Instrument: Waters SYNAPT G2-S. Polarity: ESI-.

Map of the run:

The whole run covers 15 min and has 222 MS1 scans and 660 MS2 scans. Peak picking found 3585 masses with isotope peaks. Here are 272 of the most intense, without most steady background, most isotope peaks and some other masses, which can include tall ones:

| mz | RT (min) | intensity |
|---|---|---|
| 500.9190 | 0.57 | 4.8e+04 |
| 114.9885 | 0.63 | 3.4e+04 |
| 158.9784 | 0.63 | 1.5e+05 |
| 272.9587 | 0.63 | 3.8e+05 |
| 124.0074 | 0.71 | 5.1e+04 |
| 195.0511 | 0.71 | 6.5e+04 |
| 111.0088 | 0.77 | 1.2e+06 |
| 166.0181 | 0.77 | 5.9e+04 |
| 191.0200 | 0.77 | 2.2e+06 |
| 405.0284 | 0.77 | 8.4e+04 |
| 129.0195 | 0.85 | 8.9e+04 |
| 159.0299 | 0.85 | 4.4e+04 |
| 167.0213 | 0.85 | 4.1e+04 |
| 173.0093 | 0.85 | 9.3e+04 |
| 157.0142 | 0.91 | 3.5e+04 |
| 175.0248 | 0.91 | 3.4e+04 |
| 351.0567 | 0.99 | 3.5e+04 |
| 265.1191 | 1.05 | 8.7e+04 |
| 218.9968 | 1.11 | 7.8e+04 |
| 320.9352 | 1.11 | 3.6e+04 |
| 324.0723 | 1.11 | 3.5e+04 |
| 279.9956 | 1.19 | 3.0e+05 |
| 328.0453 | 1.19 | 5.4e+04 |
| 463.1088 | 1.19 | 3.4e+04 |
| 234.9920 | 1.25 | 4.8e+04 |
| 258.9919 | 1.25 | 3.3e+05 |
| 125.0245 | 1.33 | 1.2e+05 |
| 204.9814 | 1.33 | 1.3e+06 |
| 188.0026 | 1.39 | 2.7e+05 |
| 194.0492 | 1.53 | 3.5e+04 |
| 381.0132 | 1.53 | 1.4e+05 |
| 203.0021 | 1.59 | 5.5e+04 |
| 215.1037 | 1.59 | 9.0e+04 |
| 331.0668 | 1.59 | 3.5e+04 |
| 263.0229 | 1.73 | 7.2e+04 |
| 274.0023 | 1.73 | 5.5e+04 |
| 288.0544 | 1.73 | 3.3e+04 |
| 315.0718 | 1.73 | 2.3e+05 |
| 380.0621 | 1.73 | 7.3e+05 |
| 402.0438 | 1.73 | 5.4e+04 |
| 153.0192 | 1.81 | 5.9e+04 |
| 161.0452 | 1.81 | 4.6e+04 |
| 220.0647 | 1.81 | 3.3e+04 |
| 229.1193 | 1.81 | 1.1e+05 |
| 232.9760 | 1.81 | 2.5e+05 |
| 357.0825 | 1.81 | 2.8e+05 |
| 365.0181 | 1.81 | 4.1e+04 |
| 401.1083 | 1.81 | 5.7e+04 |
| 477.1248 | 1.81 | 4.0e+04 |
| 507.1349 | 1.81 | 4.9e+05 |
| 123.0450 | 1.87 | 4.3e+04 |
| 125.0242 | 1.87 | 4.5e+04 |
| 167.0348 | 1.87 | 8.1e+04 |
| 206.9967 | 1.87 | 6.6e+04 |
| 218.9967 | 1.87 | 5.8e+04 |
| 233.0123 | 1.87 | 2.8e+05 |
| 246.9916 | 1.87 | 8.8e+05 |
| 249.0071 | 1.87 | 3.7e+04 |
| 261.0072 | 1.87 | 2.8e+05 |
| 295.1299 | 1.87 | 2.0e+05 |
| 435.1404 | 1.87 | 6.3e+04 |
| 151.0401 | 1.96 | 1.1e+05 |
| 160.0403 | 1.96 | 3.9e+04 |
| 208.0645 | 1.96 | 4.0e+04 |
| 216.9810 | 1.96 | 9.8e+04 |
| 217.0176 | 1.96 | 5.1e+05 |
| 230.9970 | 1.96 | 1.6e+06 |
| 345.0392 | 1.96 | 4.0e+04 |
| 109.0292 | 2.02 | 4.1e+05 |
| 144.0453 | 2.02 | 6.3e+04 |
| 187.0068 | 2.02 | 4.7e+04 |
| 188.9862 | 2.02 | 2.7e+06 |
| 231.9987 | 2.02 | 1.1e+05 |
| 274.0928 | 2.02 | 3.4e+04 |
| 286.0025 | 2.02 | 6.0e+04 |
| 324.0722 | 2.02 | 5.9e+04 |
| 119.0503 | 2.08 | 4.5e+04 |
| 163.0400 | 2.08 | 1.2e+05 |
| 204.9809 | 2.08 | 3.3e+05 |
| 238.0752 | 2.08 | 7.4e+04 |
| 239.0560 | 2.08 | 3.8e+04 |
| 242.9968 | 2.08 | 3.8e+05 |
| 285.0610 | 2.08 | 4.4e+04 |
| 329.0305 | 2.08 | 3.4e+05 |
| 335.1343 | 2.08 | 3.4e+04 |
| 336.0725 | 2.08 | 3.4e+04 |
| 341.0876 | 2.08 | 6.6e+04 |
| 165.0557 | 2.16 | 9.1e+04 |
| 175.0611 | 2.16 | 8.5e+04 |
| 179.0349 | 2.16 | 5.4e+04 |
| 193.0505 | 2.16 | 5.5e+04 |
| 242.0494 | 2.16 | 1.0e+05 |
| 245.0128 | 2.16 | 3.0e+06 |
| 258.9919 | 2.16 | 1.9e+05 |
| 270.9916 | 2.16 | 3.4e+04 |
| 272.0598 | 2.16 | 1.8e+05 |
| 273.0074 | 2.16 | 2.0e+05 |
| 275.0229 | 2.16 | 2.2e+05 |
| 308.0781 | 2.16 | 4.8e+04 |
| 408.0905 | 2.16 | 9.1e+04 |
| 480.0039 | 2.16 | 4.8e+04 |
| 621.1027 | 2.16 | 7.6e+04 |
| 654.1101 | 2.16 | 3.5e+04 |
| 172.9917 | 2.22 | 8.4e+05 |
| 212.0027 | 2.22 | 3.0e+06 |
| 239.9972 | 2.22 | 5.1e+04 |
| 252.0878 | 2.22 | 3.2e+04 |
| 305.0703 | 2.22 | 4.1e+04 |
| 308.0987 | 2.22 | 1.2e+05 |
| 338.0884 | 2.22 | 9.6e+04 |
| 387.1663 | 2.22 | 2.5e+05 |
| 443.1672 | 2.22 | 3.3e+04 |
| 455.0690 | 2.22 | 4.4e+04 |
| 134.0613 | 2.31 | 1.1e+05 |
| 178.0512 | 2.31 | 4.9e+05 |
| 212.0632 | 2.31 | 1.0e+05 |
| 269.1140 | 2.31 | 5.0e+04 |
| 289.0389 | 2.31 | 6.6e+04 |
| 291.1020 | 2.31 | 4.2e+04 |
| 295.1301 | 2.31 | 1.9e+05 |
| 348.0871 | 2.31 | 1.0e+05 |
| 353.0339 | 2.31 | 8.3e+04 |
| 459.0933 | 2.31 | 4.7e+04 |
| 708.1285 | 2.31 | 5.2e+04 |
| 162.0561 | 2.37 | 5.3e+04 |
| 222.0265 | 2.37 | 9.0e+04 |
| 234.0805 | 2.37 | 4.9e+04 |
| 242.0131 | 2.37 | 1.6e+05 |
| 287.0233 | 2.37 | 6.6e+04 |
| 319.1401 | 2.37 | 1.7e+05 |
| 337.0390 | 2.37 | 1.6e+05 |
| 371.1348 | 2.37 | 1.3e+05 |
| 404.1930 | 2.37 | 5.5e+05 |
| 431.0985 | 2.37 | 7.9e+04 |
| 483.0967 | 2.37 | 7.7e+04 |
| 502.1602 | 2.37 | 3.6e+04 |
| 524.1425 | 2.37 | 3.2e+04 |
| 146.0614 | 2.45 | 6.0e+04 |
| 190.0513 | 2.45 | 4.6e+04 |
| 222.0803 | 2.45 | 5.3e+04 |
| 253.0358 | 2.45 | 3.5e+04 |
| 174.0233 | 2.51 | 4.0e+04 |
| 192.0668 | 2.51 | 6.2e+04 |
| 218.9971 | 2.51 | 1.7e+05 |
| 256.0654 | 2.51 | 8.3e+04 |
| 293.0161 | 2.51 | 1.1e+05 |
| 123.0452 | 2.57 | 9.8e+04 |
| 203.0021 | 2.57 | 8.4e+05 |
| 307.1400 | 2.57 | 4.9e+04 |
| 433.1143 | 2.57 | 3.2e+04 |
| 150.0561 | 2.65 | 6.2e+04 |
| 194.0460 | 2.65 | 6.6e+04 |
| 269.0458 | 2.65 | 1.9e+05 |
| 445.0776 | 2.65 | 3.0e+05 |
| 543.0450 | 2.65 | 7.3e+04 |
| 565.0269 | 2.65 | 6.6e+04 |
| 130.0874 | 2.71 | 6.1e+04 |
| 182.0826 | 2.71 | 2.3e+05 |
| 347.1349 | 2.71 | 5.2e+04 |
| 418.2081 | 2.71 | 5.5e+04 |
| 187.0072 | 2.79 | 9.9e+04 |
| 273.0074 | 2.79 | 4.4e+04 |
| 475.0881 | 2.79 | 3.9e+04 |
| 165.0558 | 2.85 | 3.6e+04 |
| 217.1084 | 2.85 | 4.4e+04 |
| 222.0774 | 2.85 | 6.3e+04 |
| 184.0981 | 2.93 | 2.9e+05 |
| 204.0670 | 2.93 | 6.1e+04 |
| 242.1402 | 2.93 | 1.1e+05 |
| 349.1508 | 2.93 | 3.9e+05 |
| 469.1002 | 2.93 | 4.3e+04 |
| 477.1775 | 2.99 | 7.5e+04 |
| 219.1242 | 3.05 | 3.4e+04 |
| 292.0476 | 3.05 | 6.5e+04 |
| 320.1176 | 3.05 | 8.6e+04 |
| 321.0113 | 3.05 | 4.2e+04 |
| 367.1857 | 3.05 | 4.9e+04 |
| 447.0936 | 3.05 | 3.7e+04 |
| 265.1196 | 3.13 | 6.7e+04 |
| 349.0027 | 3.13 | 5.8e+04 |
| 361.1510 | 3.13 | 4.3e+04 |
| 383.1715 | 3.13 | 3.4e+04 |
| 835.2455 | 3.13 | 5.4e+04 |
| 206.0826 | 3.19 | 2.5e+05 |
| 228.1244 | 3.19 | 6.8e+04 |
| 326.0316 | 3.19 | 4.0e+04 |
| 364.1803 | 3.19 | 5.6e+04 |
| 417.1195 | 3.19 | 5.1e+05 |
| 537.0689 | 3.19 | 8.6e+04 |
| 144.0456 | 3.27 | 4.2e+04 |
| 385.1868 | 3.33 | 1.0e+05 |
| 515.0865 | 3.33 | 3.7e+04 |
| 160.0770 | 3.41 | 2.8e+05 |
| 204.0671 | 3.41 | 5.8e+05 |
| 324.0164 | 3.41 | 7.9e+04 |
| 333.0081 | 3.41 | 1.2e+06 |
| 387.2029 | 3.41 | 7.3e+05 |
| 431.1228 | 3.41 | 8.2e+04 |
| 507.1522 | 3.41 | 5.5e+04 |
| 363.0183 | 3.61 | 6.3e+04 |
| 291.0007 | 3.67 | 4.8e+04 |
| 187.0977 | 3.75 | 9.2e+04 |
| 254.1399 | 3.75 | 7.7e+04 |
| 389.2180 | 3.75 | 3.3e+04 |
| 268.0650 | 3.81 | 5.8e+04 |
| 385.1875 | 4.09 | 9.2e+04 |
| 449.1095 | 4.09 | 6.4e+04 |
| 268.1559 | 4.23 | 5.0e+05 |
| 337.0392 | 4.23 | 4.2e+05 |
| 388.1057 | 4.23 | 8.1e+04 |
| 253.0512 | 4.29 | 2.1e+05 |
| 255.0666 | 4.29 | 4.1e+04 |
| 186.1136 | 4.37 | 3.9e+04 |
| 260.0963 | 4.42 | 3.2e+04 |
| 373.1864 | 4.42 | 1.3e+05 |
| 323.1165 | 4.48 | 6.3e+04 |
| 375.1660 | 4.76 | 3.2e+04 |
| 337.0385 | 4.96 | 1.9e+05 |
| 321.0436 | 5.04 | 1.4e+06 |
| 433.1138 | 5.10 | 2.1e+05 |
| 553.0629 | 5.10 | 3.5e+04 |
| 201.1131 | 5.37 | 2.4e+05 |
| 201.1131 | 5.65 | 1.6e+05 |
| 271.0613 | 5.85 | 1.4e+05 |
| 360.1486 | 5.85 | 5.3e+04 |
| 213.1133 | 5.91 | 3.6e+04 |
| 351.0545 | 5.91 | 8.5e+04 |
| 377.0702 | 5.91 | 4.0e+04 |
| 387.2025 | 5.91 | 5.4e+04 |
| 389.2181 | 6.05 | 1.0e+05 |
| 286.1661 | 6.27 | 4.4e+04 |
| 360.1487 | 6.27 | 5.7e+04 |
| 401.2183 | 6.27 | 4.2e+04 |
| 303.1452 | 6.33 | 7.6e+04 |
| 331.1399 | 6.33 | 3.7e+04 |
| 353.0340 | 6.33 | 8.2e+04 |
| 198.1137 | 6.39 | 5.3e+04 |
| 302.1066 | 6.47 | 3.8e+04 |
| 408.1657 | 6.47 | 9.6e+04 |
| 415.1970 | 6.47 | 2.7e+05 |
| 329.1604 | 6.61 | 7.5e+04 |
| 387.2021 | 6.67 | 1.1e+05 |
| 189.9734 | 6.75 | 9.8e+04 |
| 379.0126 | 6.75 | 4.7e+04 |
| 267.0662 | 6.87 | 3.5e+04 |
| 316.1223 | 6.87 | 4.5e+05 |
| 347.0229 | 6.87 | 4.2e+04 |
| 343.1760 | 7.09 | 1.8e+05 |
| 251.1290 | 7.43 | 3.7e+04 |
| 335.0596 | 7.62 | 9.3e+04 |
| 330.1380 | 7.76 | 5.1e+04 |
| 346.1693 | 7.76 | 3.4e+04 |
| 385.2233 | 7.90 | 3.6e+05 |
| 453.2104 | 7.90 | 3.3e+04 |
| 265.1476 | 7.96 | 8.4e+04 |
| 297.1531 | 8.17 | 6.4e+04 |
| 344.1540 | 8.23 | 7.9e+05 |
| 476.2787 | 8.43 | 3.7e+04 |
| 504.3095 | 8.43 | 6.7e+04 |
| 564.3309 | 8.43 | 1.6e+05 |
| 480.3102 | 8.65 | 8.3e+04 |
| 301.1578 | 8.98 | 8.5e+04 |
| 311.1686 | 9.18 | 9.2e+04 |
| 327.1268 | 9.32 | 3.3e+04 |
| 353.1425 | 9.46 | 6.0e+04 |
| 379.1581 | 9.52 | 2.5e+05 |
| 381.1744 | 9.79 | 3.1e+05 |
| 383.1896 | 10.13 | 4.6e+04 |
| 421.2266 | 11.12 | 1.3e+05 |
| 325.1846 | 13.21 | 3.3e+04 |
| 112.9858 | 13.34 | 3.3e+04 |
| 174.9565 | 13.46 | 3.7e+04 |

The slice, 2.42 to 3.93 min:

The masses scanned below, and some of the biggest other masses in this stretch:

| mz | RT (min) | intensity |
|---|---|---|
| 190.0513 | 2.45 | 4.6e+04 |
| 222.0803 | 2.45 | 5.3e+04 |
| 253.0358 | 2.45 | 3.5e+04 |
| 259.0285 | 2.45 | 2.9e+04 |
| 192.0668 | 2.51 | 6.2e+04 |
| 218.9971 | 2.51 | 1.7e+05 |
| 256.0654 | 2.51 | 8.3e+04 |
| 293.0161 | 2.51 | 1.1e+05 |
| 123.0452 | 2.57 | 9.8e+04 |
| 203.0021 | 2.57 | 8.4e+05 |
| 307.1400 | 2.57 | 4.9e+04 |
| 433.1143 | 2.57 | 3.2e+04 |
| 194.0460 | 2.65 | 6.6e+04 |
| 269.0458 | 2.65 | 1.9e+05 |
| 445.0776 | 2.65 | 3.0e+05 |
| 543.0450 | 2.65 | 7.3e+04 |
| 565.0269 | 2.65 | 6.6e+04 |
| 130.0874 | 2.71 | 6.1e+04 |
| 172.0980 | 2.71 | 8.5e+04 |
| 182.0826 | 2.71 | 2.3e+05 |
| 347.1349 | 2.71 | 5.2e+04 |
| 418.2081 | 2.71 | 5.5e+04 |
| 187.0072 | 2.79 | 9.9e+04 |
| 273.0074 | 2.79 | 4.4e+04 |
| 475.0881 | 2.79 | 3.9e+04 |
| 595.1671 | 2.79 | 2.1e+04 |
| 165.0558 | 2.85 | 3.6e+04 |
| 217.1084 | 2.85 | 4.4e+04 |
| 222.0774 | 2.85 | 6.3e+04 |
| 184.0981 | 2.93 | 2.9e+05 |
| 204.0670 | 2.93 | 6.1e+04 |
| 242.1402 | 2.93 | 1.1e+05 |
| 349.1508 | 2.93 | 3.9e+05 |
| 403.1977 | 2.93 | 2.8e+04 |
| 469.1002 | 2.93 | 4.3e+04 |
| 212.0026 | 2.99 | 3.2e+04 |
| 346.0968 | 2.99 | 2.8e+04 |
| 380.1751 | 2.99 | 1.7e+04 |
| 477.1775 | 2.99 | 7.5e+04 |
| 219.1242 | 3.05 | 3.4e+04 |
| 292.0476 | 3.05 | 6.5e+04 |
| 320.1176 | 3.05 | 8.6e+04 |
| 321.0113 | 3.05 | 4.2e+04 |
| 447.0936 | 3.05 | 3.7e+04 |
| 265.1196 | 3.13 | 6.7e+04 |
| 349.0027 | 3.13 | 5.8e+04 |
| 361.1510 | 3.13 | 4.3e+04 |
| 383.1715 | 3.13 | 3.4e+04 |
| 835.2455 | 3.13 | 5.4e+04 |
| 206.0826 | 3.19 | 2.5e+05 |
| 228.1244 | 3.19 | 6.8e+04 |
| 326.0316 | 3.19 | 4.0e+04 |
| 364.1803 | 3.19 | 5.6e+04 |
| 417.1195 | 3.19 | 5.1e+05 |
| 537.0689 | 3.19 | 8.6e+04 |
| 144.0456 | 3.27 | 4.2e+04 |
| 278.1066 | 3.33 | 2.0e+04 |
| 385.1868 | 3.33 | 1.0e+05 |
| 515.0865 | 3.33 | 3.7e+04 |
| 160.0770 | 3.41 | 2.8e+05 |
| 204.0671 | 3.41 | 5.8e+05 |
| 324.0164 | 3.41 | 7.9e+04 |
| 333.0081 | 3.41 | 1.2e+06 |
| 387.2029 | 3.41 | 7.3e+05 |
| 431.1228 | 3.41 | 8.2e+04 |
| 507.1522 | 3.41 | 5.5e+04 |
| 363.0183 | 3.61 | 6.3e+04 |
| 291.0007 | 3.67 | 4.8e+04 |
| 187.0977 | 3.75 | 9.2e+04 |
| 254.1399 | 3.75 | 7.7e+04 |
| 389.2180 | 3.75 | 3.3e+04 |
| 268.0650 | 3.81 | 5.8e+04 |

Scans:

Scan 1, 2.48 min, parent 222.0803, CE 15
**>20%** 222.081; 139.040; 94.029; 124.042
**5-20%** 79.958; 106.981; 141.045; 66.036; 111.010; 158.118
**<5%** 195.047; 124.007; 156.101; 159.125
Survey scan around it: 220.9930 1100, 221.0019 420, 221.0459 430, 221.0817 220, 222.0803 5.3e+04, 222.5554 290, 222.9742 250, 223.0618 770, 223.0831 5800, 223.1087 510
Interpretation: Level 4: C8H17NO4S | [M-H]-.
Assigned peaks:
66.036 = C4H4N-
94.029 = C5H4NO-
106.981 = C2H3O3S- (loss of C6H13NO)
111.010 = C5H3O3-
124.007 = C2H6NO3S- (loss of C6H10O)
124.042 = C6H6NO2-
139.040 = C7H7O3-
158.118 = C8H16NO2- (loss of O2S)
222.081 = C8H16NO4S- precursor

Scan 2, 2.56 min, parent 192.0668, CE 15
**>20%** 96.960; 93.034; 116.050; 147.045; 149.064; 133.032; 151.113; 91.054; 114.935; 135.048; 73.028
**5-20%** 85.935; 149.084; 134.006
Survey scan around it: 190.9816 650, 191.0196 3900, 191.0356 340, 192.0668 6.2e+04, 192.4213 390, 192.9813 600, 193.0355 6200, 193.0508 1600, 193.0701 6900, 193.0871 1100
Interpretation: Likely formula C10H11NO3 ([M-H]-, ion C10H10NO3-). Much of the strong signal is not assigned to this ion.

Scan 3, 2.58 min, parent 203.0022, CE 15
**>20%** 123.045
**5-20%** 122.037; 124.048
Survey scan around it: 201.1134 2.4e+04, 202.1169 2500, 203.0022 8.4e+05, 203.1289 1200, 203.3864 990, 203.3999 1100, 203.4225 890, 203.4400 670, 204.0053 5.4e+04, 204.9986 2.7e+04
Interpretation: Likely formula C7H8O5S ([M-H]-, ion C7H7O5S-). (p = 0.97).
Assigned peaks:
123.045 = C7H7O2- (loss of SO3)
Ranked candidates for C7H8O5S [M-H]-:
2-Methoxyphenol sulfate, COc1ccccc1OS(=O)(=O)O 0.26
3-Methoxyphenol sulfate, COc1cccc(OS(=O)(=O)O)c1 0.07
other 0.67

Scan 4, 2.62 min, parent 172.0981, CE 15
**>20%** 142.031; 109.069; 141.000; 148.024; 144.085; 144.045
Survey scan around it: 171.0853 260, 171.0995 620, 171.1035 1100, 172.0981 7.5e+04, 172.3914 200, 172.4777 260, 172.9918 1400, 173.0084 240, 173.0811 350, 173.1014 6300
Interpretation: Ion formula probably C8H14NO3-.

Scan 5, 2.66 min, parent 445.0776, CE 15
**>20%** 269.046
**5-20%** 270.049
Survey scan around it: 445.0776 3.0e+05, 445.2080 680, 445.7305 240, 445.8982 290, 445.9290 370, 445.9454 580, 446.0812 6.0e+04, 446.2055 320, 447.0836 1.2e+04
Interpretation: Likely formula C21H18O11 ([M-H]-, ion C21H17O11-). (p = 0.77).
Assigned peaks:
269.046 = C15H9O5- (loss of C6H8O6)
Ranked candidates for C21H18O11 [M-H]-:
baicalin, O=C(O)C1OC(Oc2cc3oc(-c4ccccc4)cc(=O)c3c(O)c2O)C(O)C(O)C1O 0.15
apigenin-7-O-glucuronide, O=C(O)C1OC(Oc2cc(O)c3c(=O)cc(-c4ccc(O)cc4)oc3c2)C(O)C(O)C1O 0.08
O=C(O)C1OC(Oc2ccc(-c3coc4cc(O)cc(O)c4c3=O)cc2)C(O)C(O)C1O 0.07
O=C(O)C1OC(Oc2cc(O)c3c(=O)c(-c4ccc(O)cc4)coc3c2)C(O)C(O)C1O 0.03
other 0.67

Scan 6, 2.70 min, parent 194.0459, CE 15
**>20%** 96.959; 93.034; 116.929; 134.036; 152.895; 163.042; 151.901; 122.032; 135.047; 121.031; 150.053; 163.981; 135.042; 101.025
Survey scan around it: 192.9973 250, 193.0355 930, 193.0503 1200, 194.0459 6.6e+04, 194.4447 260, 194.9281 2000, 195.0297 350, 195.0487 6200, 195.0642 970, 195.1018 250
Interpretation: Likely formula C9H9NO4 ([M-H]-, ion C9H8NO4-). Much of the strong signal is not assigned to this ion.

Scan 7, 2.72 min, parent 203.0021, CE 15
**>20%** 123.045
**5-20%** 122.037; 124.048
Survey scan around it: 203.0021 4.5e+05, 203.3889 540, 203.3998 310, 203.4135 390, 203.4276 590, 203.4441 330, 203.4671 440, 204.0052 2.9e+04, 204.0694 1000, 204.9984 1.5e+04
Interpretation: Likely formula C7H8O5S ([M-H]-, ion C7H7O5S-). (p = 0.97).
Assigned peaks:
123.045 = C7H7O2- (loss of SO3)
Ranked candidates for C7H8O5S [M-H]-:
2-Methoxyphenol sulfate, COc1ccccc1OS(=O)(=O)O 0.26
3-Methoxyphenol sulfate, COc1cccc(OS(=O)(=O)O)c1 0.07
other 0.67

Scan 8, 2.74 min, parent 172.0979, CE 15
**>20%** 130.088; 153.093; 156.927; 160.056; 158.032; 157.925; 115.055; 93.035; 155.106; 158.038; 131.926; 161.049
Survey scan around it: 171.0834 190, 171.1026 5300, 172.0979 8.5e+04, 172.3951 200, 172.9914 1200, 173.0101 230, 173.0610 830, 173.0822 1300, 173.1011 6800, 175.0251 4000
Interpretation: Ion formula C8H14NO3-; adduct and structure open. Much of the strong signal is not assigned to this ion.

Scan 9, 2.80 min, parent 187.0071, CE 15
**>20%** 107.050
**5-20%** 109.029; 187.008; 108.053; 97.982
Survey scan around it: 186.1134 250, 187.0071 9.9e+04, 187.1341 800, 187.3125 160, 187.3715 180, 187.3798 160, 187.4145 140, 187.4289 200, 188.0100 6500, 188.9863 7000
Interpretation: [M-H]- of C7H8O4S, probably p-Cresol sulfate, Cc1ccc(OS(=O)(=O)O)cc1. (p = 0.83). Class: Organic sulfuric acids and derivatives.
Assigned peaks:
107.050 = C7H7O- (*Oc1ccc(C)cc1)
109.029 = C6H5O2- (loss of CH2O2S)
187.008 = C7H7O4S- precursor
Ranked candidates for C7H8O4S [M-H]-:
p-Cresol sulfate, Cc1ccc(OS(=O)(=O)O)cc1 0.83
other 0.17

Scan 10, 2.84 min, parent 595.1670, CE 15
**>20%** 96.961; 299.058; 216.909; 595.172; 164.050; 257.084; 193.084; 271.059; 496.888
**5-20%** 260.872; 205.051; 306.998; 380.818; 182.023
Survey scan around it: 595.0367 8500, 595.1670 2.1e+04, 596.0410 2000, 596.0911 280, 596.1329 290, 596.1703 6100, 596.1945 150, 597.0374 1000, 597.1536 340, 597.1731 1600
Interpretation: Ion formula C27H31O15-; adduct and structure open. This scan alone may not settle the call. Much of the strong signal is not assigned to this ion.

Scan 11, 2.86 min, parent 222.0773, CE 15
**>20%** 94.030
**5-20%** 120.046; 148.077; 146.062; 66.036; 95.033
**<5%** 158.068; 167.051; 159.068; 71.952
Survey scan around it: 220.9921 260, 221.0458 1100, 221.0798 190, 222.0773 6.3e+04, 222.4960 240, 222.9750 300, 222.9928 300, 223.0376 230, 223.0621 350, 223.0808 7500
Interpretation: Likely formula C11H13NO4 ([M-H]-, ion C11H12NO4-). (p = 0.84).
Assigned peaks:
66.036 = C4H4N- (loss of C7H8O4)
94.030 = C5H4NO- (loss of C6H8O3)
120.046 = C7H6NO- (loss of C4H6O3)
146.062 = C9H8NO- (loss of C2H4O3)
148.077 = C9H10NO- (loss of C2H2O3)

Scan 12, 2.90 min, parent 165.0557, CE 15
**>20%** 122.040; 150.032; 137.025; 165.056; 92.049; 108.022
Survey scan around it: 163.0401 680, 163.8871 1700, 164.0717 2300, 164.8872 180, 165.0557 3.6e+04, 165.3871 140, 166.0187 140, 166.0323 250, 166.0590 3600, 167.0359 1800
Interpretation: Ion formula C9H9O3-; adduct and structure open.

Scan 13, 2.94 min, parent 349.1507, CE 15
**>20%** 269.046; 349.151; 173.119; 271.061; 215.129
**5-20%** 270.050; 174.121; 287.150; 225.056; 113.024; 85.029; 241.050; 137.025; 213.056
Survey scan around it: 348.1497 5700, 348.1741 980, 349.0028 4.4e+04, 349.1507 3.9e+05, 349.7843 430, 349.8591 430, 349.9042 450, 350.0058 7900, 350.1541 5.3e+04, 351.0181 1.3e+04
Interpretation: Mass differences fit C6H8O6 to 173.119. Ranked ion formulas (unconfirmed): C16H21N4O5-, score 0.17. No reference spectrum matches.

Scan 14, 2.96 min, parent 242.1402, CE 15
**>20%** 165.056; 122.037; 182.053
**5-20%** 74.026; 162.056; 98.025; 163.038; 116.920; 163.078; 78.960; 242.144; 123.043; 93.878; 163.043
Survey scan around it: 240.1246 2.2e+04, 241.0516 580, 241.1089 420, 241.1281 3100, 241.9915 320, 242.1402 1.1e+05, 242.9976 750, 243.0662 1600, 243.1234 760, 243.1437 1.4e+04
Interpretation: Ranked ion formulas (unconfirmed): C12H20NO4-, score 0.79. Top candidate: [M-H]- of C12H21NO4. Under C12H20NO4-: fragment formulas: 165.056 C9H9O3-, 163.078 C10H11O2-, 162.056 C9H8NO2-, 98.025 C4H4NO2-, 74.026 C2H4NO2-. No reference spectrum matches.

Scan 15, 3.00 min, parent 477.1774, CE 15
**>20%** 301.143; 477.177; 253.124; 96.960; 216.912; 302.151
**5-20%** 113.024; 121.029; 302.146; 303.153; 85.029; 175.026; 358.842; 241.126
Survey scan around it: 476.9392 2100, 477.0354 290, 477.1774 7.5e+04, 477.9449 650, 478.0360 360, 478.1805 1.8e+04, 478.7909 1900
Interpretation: Ion formula probably C24H29O10-. (p = 0.70).
Assigned peaks:
85.029 = C4H5O2-
113.024 = C5H5O3-
121.029 = C7H5O2-
175.026 = C6H7O6-
241.126 = C16H17O2-
253.124 = C17H17O2-
301.143 = C18H21O4- (loss of C6H8O6)
477.177 = C24H29O10- precursor

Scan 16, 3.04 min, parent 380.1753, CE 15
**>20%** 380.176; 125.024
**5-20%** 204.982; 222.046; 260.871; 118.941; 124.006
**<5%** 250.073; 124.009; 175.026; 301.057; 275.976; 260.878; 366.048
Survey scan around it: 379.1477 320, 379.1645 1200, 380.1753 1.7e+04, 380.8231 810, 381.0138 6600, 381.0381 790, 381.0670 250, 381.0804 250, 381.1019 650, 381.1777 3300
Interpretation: Formula: undetermined. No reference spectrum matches.

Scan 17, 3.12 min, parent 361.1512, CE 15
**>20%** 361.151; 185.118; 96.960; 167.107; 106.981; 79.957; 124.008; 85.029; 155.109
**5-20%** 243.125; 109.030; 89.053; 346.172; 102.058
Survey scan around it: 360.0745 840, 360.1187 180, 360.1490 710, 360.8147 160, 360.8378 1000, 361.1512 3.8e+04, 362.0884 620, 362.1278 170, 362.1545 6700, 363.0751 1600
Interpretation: Ion formula probably C16H25O9-. Much of the strong signal is not assigned to this ion.

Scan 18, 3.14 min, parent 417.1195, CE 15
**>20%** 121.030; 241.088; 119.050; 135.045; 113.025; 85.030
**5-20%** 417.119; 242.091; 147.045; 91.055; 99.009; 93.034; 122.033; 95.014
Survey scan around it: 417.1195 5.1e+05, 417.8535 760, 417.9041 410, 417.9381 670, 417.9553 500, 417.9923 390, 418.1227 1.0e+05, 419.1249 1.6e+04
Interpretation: Tentatively Equol 7-O-glucuronide, O=C(O)C1OC(Oc2ccc3c(c2)OCC(c2ccc(O)cc2)C3)C(O)C(O)C1O or a related isomer (C21H22O9, [M-H]-). (p = 0.50).
Assigned peaks:
85.030 = C4H5O2-
91.055 = C7H7-
93.034 = C6H5O-
95.014 = C5H3O2-
99.009 = C4H3O3-
113.025 = C5H5O3-
119.050 = C8H7O-
121.030 = C7H5O2-
135.045 = C8H7O2-
147.045 = C9H7O2-
241.088 = C15H13O3- (loss of C6H8O6)
417.119 = C21H21O9- precursor

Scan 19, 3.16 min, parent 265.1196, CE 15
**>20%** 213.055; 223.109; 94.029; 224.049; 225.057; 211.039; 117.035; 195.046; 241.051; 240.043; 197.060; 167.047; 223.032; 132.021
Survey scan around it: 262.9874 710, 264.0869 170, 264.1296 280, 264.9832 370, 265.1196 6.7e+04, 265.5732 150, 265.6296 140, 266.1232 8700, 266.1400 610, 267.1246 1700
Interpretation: Mass differences fit C2H2O to 223.109. Ranked ion formulas (unconfirmed): C13H17N2O4-, score 0.30. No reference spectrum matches.

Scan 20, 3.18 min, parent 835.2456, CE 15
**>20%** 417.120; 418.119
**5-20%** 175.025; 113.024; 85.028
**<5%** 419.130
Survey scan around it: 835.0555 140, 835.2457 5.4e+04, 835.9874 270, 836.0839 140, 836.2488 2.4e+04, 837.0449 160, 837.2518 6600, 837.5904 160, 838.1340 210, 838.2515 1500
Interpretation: Appears at about the same time as scan 18, and the two masses fit one molecule, C21H22O9, as [M-H]- there and [2M-H]- here. The ion is then C42H43O18-.
Assigned peaks:
113.024 = C5H5O3-
175.025 = C6H7O6-
417.120 = C21H21O9-
419.130 = C28H19O4-

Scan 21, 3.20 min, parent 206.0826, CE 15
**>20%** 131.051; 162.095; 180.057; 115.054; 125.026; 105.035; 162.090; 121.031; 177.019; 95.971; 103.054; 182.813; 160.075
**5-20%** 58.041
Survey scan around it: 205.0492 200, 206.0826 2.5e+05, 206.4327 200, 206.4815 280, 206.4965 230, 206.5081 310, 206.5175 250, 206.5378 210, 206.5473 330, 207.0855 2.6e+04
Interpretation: Ion formula probably C11H12NO3-.

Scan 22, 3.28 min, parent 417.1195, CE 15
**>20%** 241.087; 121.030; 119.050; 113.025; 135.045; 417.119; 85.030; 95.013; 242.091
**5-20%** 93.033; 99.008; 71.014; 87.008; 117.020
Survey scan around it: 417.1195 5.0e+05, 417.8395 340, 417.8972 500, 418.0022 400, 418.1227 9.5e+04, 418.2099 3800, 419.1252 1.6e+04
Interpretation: Tentatively Equol 7-O-glucuronide, O=C(O)C1OC(Oc2ccc3c(c2)OCC(c2ccc(O)cc2)C3)C(O)C(O)C1O or a related isomer (C21H22O9, [M-H]-). (p = 0.50).
Assigned peaks:
71.014 = C3H3O2-
85.030 = C4H5O2-
87.008 = C3H3O3-
93.033 = C6H5O-
95.013 = C5H3O2-
99.008 = C4H3O3-
113.025 = C5H5O3-
117.020 = C4H5O4-
119.050 = C8H7O-
121.030 = C7H5O2-
135.045 = C8H7O2-
241.087 = C15H13O3- (loss of C6H8O6)
417.119 = C21H21O9- precursor

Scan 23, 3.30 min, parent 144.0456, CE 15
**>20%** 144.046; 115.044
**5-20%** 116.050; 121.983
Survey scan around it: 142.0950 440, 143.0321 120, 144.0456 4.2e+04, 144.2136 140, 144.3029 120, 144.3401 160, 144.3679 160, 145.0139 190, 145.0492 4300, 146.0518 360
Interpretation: Likely formula C9H7NO ([M-H]-, ion C9H6NO-). (p = 0.92).
Assigned peaks:
116.050 = C8H6N- (loss of CO)
144.046 = C9H6NO- precursor
Ranked candidates for C9H7NO [M-H]-:
Indole-3-carboxaldehyde, O=Cc1c[nH]c2ccccc12 0.09
C=C1C=Nc2c(O)cccc21 (in silico) 0.07
Indole-4-carboxaldehyde, O=Cc1cccc2[nH]ccc12 0.06
other 0.78

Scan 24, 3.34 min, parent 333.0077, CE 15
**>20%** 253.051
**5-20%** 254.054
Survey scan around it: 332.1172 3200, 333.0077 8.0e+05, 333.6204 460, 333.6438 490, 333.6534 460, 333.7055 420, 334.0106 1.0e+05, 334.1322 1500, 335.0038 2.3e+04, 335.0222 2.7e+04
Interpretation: Likely formula C15H10O7S ([M-H]-, ion C15H9O7S-). (p = 0.99).
Assigned peaks:
253.051 = C15H9O4- (loss of SO3)

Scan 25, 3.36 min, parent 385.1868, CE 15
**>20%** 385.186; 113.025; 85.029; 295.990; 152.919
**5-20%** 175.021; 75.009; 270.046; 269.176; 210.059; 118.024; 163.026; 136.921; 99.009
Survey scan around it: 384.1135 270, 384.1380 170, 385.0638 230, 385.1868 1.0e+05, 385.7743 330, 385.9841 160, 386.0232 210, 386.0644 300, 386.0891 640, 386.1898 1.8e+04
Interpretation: Ion formula C19H29O8-; adduct and structure open. This scan alone may not settle the call.

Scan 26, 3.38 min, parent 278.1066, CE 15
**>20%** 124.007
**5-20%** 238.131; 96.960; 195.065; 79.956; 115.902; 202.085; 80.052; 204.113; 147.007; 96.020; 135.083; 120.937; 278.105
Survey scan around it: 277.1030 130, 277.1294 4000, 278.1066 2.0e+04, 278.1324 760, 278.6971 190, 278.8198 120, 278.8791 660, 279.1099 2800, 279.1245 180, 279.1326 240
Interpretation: Likely formula C11H21NO5S ([M-H]-, ion C11H20NO5S-). This scan alone may not settle the call. (p = 0.79).
Assigned peaks:
80.052 = C5H6N- (loss of C6H14O5S)
96.960 = HO4S- (loss of C11H19NO)
124.007 = C2H6NO3S- (loss of C9H14O2)
135.083 = C9H11O-
195.065 = C10H11O4-
278.105 = C11H20NO5S- precursor

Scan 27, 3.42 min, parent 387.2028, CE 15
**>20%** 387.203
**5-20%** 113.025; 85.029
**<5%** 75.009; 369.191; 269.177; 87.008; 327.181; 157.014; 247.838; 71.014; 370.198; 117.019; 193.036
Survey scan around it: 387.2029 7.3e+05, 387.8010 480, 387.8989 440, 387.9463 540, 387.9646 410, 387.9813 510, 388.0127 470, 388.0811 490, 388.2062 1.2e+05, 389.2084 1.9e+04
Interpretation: Ion formula C19H31O8-; adduct and structure open. (p = 1.00).
Assigned peaks:
71.014 = C3H3O2-
75.009 = C2H3O3-
85.029 = C4H5O2-
87.008 = C3H3O3-
113.025 = C5H5O3-
117.019 = C4H5O4-
157.014 = C6H5O5-
193.036 = C6H9O7- (loss of C13H22O)
269.177 = C15H25O4- (loss of C4H6O4)
327.181 = C17H27O6- (loss of C2H4O2)
369.191 = C19H29O7- (loss of H2O)
387.203 = C19H31O8- precursor

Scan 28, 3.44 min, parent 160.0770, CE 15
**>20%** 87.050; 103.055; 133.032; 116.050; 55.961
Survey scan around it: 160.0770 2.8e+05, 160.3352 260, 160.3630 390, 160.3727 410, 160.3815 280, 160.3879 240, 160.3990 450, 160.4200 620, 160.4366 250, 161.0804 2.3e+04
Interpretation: Ion formula probably C10H10NO-.

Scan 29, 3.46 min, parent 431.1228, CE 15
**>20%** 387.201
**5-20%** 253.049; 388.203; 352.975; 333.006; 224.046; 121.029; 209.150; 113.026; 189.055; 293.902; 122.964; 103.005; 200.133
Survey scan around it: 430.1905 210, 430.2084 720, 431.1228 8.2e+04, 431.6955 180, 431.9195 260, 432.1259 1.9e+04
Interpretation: Formula: undetermined. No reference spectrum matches.

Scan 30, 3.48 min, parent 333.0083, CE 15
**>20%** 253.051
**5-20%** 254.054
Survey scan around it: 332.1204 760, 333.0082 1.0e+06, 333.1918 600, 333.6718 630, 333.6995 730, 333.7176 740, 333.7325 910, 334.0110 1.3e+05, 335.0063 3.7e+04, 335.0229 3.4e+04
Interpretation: Likely formula C15H10O7S ([M-H]-, ion C15H9O7S-). (p = 0.99).
Assigned peaks:
253.051 = C15H9O4- (loss of SO3)

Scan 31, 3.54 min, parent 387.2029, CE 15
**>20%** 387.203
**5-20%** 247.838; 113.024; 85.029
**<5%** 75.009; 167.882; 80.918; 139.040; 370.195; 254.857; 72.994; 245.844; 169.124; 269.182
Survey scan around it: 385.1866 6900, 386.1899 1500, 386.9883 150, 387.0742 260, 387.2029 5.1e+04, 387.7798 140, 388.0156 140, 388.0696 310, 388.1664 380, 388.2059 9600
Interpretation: Ion formula C19H31O8-; adduct and structure open. This scan alone may not settle the call.

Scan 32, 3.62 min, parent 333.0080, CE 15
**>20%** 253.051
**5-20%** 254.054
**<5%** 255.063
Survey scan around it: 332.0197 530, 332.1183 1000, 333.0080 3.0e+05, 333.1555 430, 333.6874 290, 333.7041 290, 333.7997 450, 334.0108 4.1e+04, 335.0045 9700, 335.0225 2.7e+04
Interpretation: Likely formula C15H10O7S ([M-H]-, ion C15H9O7S-). (p = 0.99).
Assigned peaks:
253.051 = C15H9O4- (loss of SO3)

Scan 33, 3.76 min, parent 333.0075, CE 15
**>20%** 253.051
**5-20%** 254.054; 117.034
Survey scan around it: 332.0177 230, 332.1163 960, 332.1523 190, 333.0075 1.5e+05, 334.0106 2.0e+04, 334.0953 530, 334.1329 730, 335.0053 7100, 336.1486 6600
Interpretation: Likely formula C15H10O7S ([M-H]-, ion C15H9O7S-). (p = 0.98).
Assigned peaks:
117.034 = C8H5O-
253.051 = C15H9O4- (loss of SO3)

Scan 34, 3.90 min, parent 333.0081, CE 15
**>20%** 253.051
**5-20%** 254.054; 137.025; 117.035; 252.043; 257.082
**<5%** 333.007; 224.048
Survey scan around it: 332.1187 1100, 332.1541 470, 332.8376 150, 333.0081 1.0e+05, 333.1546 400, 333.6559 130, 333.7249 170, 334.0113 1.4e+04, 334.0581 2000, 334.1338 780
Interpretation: Likely formula C15H10O7S ([M-H]-, ion C15H9O7S-). (p = 0.96).
Assigned peaks:
117.035 = C8H5O-
137.025 = C7H5O3- (loss of C8H4O4S)
253.051 = C15H9O4- (loss of SO3)
333.007 = C15H9O7S- precursor

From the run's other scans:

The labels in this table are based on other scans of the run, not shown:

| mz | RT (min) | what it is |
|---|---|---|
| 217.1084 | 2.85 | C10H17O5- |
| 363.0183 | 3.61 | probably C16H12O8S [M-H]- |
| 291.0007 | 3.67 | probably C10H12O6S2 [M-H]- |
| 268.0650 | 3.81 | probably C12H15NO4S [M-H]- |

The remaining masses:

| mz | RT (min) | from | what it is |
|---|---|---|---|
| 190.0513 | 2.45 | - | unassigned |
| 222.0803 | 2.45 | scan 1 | probably C8H17NO4S [M-H]- |
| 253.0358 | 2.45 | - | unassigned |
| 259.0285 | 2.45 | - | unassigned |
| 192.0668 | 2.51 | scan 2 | probably C10H11NO3 [M-H]- (the spectrum may be mixed) |
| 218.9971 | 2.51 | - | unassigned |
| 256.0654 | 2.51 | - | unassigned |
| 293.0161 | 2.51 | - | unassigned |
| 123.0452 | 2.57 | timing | probably an in-source fragment of the molecule that gives 203.0021 (C7H8O5S) |
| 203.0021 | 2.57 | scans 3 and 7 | probably C7H8O5S [M-H]- |
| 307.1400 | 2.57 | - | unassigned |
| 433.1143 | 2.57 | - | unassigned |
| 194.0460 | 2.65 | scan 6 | probably C9H9NO4 [M-H]- (the spectrum may be mixed) |
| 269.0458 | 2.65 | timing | probably an in-source fragment of the molecule that gives 445.0776 (C21H18O11) |
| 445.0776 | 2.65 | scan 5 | probably C21H18O11 [M-H]- |
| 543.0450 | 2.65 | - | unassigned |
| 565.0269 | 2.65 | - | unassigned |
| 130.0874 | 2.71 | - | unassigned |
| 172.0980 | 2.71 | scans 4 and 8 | tentatively C8H14NO3- |
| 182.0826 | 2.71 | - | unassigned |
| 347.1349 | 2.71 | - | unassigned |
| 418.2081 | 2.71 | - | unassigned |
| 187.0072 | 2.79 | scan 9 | likely p-Cresol sulfate, C7H8O4S [M-H]- |
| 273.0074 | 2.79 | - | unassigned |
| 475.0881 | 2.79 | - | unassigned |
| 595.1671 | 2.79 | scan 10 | probably C27H31O15- (the spectrum may be mixed) |
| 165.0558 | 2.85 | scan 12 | probably C9H9O3- |
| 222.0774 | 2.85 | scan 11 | probably C11H13NO4 [M-H]- |
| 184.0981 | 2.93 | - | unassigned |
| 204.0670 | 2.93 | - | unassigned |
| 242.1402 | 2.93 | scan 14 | unassigned |
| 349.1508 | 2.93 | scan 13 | unassigned |
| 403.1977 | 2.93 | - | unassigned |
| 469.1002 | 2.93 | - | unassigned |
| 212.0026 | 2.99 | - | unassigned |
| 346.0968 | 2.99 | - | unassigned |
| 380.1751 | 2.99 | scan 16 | unassigned |
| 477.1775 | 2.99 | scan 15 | tentatively C24H29O10- |
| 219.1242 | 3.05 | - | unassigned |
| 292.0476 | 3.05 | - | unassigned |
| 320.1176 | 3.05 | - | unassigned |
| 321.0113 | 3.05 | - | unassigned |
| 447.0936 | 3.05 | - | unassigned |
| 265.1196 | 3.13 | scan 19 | unassigned |
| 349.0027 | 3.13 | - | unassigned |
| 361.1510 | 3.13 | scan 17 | tentatively C16H25O9- (the spectrum may be mixed) |
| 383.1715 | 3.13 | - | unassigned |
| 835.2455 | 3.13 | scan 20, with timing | probably [2M-H]- of the molecule that gives 417.1195 (tentatively Equol 7-O-glucuronide or an isomer) |
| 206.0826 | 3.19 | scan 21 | tentatively C11H12NO3- |
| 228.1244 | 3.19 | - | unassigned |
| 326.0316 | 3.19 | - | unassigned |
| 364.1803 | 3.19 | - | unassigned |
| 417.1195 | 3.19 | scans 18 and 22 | tentatively Equol 7-O-glucuronide or an isomer, C21H22O9 [M-H]- |
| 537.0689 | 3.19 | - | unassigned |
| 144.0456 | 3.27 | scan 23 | probably C9H7NO [M-H]- |
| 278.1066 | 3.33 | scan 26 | probably C11H21NO5S [M-H]- |
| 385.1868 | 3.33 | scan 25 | probably C19H29O8- |
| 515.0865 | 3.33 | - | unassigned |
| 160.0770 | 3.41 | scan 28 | tentatively C10H10NO- |
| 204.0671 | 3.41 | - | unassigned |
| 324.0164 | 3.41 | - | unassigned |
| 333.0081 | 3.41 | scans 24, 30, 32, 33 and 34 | probably C15H10O7S [M-H]- |
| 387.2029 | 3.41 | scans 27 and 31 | C19H31O8- |
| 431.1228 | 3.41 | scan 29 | unassigned |
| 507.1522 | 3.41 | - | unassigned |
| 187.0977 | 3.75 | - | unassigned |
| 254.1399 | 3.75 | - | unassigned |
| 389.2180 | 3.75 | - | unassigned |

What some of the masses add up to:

- At 2.57 min, 2 masses probably come from one molecule, C7H8O5S: 203.0021 [M-H]- and 123.0452 fragment.
- At 2.65 min, 2 masses probably come from one molecule, C21H18O11: 445.0776 [M-H]- and 269.0458 fragment.
- At 3.19 min, 2 masses probably come from one molecule, tentatively Equol 7-O-glucuronide or an isomer (C21H22O9): 417.1195 [M-H]- and 835.2455 [2M-H]-.